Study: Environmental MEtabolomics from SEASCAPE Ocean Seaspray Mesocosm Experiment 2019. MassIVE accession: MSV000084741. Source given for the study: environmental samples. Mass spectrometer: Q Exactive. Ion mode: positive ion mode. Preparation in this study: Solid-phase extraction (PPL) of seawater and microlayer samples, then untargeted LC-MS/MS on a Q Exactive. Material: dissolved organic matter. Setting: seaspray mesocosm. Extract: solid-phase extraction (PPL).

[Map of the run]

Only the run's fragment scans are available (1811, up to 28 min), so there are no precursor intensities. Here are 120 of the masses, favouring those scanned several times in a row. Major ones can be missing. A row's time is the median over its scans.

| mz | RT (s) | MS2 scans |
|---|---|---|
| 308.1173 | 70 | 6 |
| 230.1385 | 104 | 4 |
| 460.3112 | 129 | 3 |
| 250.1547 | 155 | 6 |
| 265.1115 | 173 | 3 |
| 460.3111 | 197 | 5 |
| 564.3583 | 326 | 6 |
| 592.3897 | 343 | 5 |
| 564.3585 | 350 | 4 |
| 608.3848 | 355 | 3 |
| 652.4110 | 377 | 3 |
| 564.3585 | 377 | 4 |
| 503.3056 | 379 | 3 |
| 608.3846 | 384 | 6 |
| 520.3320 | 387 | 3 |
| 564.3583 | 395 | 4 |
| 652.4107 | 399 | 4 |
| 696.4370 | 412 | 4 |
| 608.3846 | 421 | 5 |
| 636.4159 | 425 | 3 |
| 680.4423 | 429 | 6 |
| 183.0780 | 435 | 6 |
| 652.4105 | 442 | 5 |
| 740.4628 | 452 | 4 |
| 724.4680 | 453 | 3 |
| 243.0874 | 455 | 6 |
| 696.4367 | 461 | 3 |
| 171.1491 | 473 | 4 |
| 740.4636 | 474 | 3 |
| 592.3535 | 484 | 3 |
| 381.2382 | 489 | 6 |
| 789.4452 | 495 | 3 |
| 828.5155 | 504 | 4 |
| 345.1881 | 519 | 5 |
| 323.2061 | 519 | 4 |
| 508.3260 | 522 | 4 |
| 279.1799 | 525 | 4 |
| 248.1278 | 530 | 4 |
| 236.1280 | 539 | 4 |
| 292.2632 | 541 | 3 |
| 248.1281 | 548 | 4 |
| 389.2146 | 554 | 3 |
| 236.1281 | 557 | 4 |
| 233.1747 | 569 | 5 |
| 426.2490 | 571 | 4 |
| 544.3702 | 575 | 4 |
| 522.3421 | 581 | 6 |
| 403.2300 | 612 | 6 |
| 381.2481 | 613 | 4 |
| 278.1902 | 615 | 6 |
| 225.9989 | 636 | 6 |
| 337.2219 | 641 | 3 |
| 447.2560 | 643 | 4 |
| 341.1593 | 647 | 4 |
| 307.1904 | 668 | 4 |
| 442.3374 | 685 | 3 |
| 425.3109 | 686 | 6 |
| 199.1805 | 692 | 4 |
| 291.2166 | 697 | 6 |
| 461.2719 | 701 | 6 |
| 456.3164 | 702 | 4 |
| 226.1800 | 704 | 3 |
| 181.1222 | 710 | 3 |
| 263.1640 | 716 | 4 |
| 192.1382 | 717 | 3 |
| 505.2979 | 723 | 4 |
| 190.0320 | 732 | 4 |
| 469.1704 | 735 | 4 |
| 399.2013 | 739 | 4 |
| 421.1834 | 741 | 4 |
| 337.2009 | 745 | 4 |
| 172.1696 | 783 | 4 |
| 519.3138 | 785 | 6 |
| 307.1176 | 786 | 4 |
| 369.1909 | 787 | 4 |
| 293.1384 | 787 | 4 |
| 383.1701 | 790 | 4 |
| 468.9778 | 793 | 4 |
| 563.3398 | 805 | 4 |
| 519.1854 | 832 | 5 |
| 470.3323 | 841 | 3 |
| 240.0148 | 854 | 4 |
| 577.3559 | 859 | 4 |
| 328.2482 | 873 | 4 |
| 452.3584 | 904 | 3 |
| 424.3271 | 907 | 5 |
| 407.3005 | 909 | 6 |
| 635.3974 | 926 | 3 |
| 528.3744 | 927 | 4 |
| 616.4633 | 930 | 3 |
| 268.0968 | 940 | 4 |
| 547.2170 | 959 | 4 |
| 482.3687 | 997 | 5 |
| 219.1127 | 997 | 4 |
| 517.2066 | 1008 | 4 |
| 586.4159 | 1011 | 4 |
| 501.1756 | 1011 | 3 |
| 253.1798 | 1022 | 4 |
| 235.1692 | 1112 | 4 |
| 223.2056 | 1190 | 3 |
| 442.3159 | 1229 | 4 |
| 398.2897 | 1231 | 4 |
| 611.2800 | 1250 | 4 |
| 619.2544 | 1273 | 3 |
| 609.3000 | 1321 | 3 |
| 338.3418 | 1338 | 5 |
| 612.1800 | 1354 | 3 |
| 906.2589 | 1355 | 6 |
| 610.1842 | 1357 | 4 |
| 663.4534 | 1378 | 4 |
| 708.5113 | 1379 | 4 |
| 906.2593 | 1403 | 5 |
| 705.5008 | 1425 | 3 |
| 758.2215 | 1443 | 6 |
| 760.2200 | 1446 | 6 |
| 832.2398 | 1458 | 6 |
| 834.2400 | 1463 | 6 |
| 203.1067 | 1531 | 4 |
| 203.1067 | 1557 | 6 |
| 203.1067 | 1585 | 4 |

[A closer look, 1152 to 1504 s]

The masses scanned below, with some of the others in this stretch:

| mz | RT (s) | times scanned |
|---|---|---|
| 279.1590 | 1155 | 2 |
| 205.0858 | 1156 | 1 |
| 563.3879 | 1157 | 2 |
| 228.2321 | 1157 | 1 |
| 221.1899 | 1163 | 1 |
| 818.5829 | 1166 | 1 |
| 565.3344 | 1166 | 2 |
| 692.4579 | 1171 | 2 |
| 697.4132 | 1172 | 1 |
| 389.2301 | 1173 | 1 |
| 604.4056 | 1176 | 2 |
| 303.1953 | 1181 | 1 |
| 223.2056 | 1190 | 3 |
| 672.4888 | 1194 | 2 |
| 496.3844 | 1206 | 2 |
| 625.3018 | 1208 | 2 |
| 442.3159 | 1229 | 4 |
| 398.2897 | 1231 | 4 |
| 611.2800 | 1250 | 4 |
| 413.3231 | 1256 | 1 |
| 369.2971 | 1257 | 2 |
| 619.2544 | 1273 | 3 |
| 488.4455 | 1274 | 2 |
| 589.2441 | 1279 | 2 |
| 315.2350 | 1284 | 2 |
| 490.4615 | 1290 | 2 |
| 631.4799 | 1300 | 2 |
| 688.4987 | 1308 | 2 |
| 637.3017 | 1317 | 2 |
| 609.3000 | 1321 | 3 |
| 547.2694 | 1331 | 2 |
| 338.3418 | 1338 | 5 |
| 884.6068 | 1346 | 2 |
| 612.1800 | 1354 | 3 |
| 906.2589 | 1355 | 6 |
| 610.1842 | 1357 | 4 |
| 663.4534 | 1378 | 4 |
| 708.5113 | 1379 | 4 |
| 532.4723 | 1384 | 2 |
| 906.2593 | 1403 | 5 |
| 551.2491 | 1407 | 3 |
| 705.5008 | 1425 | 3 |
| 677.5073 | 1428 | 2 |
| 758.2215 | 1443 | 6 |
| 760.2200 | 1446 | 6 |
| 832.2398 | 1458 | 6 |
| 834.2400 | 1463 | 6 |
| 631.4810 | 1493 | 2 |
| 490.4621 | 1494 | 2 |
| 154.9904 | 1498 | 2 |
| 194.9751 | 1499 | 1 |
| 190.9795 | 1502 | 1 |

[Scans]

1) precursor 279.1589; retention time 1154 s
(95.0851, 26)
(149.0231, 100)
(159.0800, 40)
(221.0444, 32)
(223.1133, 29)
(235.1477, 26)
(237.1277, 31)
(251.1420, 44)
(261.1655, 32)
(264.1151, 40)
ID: Ion formula C16H23O4+; adduct and structure open.

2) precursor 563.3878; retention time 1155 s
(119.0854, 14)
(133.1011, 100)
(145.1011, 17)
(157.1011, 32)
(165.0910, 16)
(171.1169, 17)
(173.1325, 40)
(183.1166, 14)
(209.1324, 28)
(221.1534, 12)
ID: Likely formula C40H50O2 ([M+H]+, ion C40H51O2+). (p = 0.79).
Peaks:
221.1534 C14H21O2+
209.1324 C16H17+
183.1166 C14H15+
173.1325 C13H17+
171.1169 C13H15+
165.0910 C10H13O2+
157.1011 C12H13+
145.1011 C11H13+
133.1011 C10H13+
119.0854 C9H11+

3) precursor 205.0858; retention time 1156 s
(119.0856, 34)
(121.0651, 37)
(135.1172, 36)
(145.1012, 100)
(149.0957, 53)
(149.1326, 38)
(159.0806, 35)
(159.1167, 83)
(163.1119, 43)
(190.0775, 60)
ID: Ion formula C12H13O3+; adduct and structure open.

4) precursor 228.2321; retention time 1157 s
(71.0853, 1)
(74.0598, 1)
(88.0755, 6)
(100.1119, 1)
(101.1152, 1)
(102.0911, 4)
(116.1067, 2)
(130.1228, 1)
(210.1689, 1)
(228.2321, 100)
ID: Likely Tetradecanamide, CCCCCCCCCCCCCC(N)=O or a close isomer (C14H29NO, [M+H]+). (p = 0.89).
Peaks:
228.2321 C14H30NO+ precursor
130.1228 C7H16NO+ (loss of C7H14)
116.1067 C6H14NO+
102.0911 C5H12NO+
100.1119 C6H14N+
88.0755 C4H10NO+
74.0598 C3H8NO+
71.0853 C5H11+

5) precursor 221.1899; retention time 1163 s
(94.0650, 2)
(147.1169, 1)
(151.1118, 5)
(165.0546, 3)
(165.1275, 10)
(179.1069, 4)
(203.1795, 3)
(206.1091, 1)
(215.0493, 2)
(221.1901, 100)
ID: Likely formula C15H24O ([M+H]+, ion C15H25O+). (p = 0.93).
Peaks:
221.1901 C15H25O+ precursor
203.1795 C15H23+ (loss of H2O)
165.1275 C11H17O+ (loss of C4H8)
151.1118 C10H15O+ (loss of C5H10)
147.1169 C11H15+ (loss of C4H10O)

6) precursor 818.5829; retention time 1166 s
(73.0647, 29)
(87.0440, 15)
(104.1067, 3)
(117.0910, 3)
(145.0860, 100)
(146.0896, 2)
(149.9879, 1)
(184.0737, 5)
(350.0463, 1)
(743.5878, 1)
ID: Fragments with one fitting formula: 145.0860 C7H13O3+, 87.0440 C4H7O2+, 73.0647 C4H9O+.

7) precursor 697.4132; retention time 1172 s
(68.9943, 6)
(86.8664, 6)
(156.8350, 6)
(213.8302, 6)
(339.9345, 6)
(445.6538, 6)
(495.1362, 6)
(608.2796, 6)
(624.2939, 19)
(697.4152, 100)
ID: Ion formula C35H62NaO12+; adduct and structure open. This ion alone may not settle the call.

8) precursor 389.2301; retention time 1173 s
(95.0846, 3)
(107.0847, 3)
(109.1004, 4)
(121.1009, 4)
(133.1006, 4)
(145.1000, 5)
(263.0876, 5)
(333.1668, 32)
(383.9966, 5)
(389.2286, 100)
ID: Best ion formula, uncertain: C21H34NaO5+. (p = 0.62).
Possible structures for C21H34O5 [M+Na]+ (probability):
0.21 CCC(C)(C)C(=O)OC12CC3CC(CC(OC(=O)OC(C)(C)C)(C3)C1)C2
0.79 something else
Peaks:
389.2286 C21H34NaO5+ precursor
333.1668 C17H26NaO5+ (loss of C4H8)
145.1000 C11H13+
133.1006 C10H13+
121.1009 C9H13+
109.1004 C8H13+
107.0847 C8H11+
95.0846 C7H11+

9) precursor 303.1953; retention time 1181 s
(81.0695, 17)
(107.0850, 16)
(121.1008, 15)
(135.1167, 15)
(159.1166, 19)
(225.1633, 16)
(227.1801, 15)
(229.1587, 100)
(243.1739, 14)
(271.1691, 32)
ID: Ion formula C19H27O3+; adduct and structure open. (p = 1.00).
Peaks:
271.1691 C18H23O2+ (loss of CH4O)
243.1739 C17H23O+ (loss of C2H4O2)
229.1587 C16H21O+ (loss of C3H6O2)
227.1801 C17H23+ (loss of C2H4O3)
225.1633 C17H21+ (loss of C2H6O3)
159.1166 C12H15+
135.1167 C10H15+
121.1008 C9H13+
107.0850 C8H11+
81.0695 C6H9+

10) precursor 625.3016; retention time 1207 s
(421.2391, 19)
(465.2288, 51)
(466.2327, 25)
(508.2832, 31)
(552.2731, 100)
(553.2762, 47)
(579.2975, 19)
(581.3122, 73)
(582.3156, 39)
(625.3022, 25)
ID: Likely formula C36H40N4O6 ([M+H]+, ion C36H41N4O6+). (p = 0.96).
Possible structures for C36H40N4O6 [M+H]+ (probability):
0.22 C=Cc1c(C)c2cc3nc(c(CC(=O)OC)c4nc(cc5[nH]c(cc1[nH]2)c(C)c5CC)C(C)=C4C(=O)O)C(CCC(=O)OC)C3C
0.78 something else
Peaks:
625.3022 C36H41N4O6+ precursor
581.3122 C35H41N4O4+ (loss of CO2)
579.2975 C35H39N4O4+ (loss of CH2O2)
552.2731 C35H38NO5+ (loss of CH3N3O)
508.2832 C34H38NO3+
465.2288 C29H29N4O2+
421.2391 C28H29N4+

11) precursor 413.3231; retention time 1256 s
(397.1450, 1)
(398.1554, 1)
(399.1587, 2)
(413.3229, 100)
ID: Ion formula C22H46NaO5+; adduct and structure open. This ion alone may not settle the call.

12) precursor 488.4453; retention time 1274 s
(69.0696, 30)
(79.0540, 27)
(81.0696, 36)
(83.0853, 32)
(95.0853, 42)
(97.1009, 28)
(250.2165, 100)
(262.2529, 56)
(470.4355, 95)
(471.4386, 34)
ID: Ion formula C32H58NO2+; adduct and structure open. (p = 0.93).
Peaks:
470.4355 C32H56NO+ (loss of H2O)
262.2529 C18H32N+
250.2165 C16H28NO+
97.1009 C7H13+
95.0853 C7H11+
83.0853 C6H11+
81.0696 C6H9+
79.0540 C6H7+
69.0696 C5H9+

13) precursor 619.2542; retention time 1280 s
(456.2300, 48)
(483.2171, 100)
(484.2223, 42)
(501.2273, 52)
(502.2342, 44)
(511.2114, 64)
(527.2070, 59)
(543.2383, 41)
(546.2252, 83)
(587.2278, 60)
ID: Likely formula C36H34N4O6 ([M+H]+, ion C36H35N4O6+). (p = 0.96). Likely class: Tetrapyrroles and derivatives.
Peaks:
587.2278 C35H31N4O5+ (loss of CH4O)
543.2383 C34H31N4O3+ (loss of C2H4O3)
527.2070 C33H27N4O3+ (loss of C3H8O3)

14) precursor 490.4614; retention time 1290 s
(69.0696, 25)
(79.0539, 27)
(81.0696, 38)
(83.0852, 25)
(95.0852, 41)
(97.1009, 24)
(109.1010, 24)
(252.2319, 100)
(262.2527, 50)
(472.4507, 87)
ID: Ion formula C32H60NO2+; adduct and structure open. (p = 0.99).
Peaks:
472.4507 C32H58NO+ (loss of H2O)
262.2527 C18H32N+
252.2319 C16H30NO+
109.1010 C8H13+
97.1009 C7H13+
95.0852 C7H11+
83.0852 C6H11+
81.0696 C6H9+
79.0539 C6H7+
69.0696 C5H9+

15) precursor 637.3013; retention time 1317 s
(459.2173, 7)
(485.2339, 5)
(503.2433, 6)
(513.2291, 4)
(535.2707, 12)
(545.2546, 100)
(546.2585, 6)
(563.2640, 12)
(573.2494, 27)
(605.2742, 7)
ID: Likely formula C37H40N4O6 ([M+H]+, ion C37H41N4O6+). (p = 0.97).
Possible structures for C37H40N4O6 [M+H]+ (probability):
0.08 C=Cc1c(C)c2cc3nc(c(CC(=O)OC)c4[nH]c(cc5nc(cc1[nH]2)C(C)=C5CC)c(C)c4C(=O)OC)C(CCC(=O)OC)=C3C (in silico)
0.03 C=Cc1cc2cc3[nH]c(cc4nc(cc5nc(cc1[nH]2)C(C)=C5CCC(=O)OC)C(CCC(=O)OC)=C4C)c(C)c3CCC(=O)OC
0.89 something else
Peaks:
605.2742 C36H37N4O5+ (loss of CH4O)
573.2494 C35H33N4O4+
563.2640 C34H35N4O4+ (loss of C3H6O2)
545.2546 C34H33N4O3+ (loss of C3H8O3)
535.2707 C33H35N4O3+
485.2339 C32H29N4O+

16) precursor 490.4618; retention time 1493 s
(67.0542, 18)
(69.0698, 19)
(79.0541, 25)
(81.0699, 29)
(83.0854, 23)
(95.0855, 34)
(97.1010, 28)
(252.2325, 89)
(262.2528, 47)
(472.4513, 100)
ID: Ion formula C32H60NO2+; adduct and structure open. (p = 0.99).
Peaks:
472.4513 C32H58NO+ (loss of H2O)
262.2528 C18H32N+
252.2325 C16H30NO+
97.1010 C7H13+
95.0855 C7H11+
83.0854 C6H11+
81.0699 C6H9+
79.0541 C6H7+
69.0698 C5H9+
67.0542 C5H7+

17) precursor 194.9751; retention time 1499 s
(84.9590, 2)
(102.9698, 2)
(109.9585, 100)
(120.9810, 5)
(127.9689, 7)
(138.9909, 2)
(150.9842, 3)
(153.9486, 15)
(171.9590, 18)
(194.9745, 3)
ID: Reads as inorganic or metal-containing ion. (p = 0.80)

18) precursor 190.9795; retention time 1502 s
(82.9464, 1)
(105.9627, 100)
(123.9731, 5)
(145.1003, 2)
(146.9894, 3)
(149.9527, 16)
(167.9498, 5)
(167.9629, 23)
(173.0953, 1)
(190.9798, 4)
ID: Reads as inorganic or metal-containing ion. (p = 0.80)

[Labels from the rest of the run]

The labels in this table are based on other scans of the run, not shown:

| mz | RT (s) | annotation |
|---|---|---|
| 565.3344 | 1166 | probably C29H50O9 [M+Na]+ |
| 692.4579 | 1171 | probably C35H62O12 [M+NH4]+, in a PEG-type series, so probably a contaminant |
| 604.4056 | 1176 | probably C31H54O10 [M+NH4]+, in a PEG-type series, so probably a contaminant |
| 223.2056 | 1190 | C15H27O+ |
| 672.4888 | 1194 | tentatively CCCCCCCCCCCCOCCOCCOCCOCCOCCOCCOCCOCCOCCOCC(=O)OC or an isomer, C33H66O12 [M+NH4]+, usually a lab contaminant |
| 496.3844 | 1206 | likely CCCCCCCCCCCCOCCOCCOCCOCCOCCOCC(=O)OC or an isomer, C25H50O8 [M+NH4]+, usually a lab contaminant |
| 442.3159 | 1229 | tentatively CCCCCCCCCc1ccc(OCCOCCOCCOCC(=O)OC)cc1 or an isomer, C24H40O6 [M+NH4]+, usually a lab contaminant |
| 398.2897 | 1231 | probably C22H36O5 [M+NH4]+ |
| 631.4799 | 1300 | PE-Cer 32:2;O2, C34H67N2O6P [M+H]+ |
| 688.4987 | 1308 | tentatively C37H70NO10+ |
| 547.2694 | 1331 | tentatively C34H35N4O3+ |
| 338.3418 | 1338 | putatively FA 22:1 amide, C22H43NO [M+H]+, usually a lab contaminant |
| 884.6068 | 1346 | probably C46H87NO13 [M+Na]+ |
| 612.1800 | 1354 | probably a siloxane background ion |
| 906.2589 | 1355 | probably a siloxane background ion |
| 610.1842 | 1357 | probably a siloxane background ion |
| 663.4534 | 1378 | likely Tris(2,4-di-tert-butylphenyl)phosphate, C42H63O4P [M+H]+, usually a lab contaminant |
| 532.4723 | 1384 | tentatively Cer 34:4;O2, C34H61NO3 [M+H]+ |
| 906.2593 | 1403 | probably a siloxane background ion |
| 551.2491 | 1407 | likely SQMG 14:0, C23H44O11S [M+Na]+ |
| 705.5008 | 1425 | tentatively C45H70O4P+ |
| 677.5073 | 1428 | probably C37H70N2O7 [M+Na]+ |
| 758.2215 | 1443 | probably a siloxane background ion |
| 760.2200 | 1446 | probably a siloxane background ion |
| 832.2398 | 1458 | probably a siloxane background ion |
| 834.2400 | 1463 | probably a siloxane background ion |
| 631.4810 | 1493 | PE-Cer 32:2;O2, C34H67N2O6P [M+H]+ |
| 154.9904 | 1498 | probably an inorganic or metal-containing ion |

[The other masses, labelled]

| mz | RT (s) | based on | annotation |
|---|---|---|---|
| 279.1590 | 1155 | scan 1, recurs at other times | probably C16H23O4+ (perhaps background, or a peak's tail) |
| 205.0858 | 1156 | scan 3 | probably C12H13O3+ |
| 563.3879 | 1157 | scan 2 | probably C40H50O2 [M+H]+ |
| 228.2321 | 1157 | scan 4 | likely Tetradecanamide or an isomer, C14H29NO [M+H]+, usually a lab contaminant |
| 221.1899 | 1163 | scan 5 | probably C15H24O [M+H]+ |
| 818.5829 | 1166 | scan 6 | unknown |
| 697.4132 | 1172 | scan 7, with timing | probably [M+Na]+ of the molecule that gives 692.4579 (C35H62O12), in a PEG-type series, so probably a contaminant |
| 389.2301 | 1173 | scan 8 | tentatively C21H34NaO5+ |
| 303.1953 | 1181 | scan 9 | C19H27O3+ |
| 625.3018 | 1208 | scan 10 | probably C36H40N4O6 [M+H]+ |
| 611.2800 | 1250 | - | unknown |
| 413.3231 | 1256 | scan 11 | probably C22H46NaO5+ |
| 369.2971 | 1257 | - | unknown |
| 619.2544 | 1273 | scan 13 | probably C36H34N4O6 [M+H]+ |
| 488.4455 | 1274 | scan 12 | C32H58NO2+ |
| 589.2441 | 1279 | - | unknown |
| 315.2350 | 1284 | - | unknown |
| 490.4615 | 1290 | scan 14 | C32H60NO2+ |
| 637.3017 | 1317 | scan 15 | probably C37H40N4O6 [M+H]+ |
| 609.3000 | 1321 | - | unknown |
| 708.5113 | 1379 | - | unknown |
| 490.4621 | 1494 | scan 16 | C32H60NO2+ |
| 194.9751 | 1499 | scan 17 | probably an inorganic or metal-containing ion |
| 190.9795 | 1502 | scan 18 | probably an inorganic or metal-containing ion |

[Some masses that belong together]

- At 1171 s, 2 masses probably come from one molecule, C35H62O12, in a PEG-type series, so probably a contaminant: 692.4579 [M+NH4]+ and 697.4132 [M+Na]+.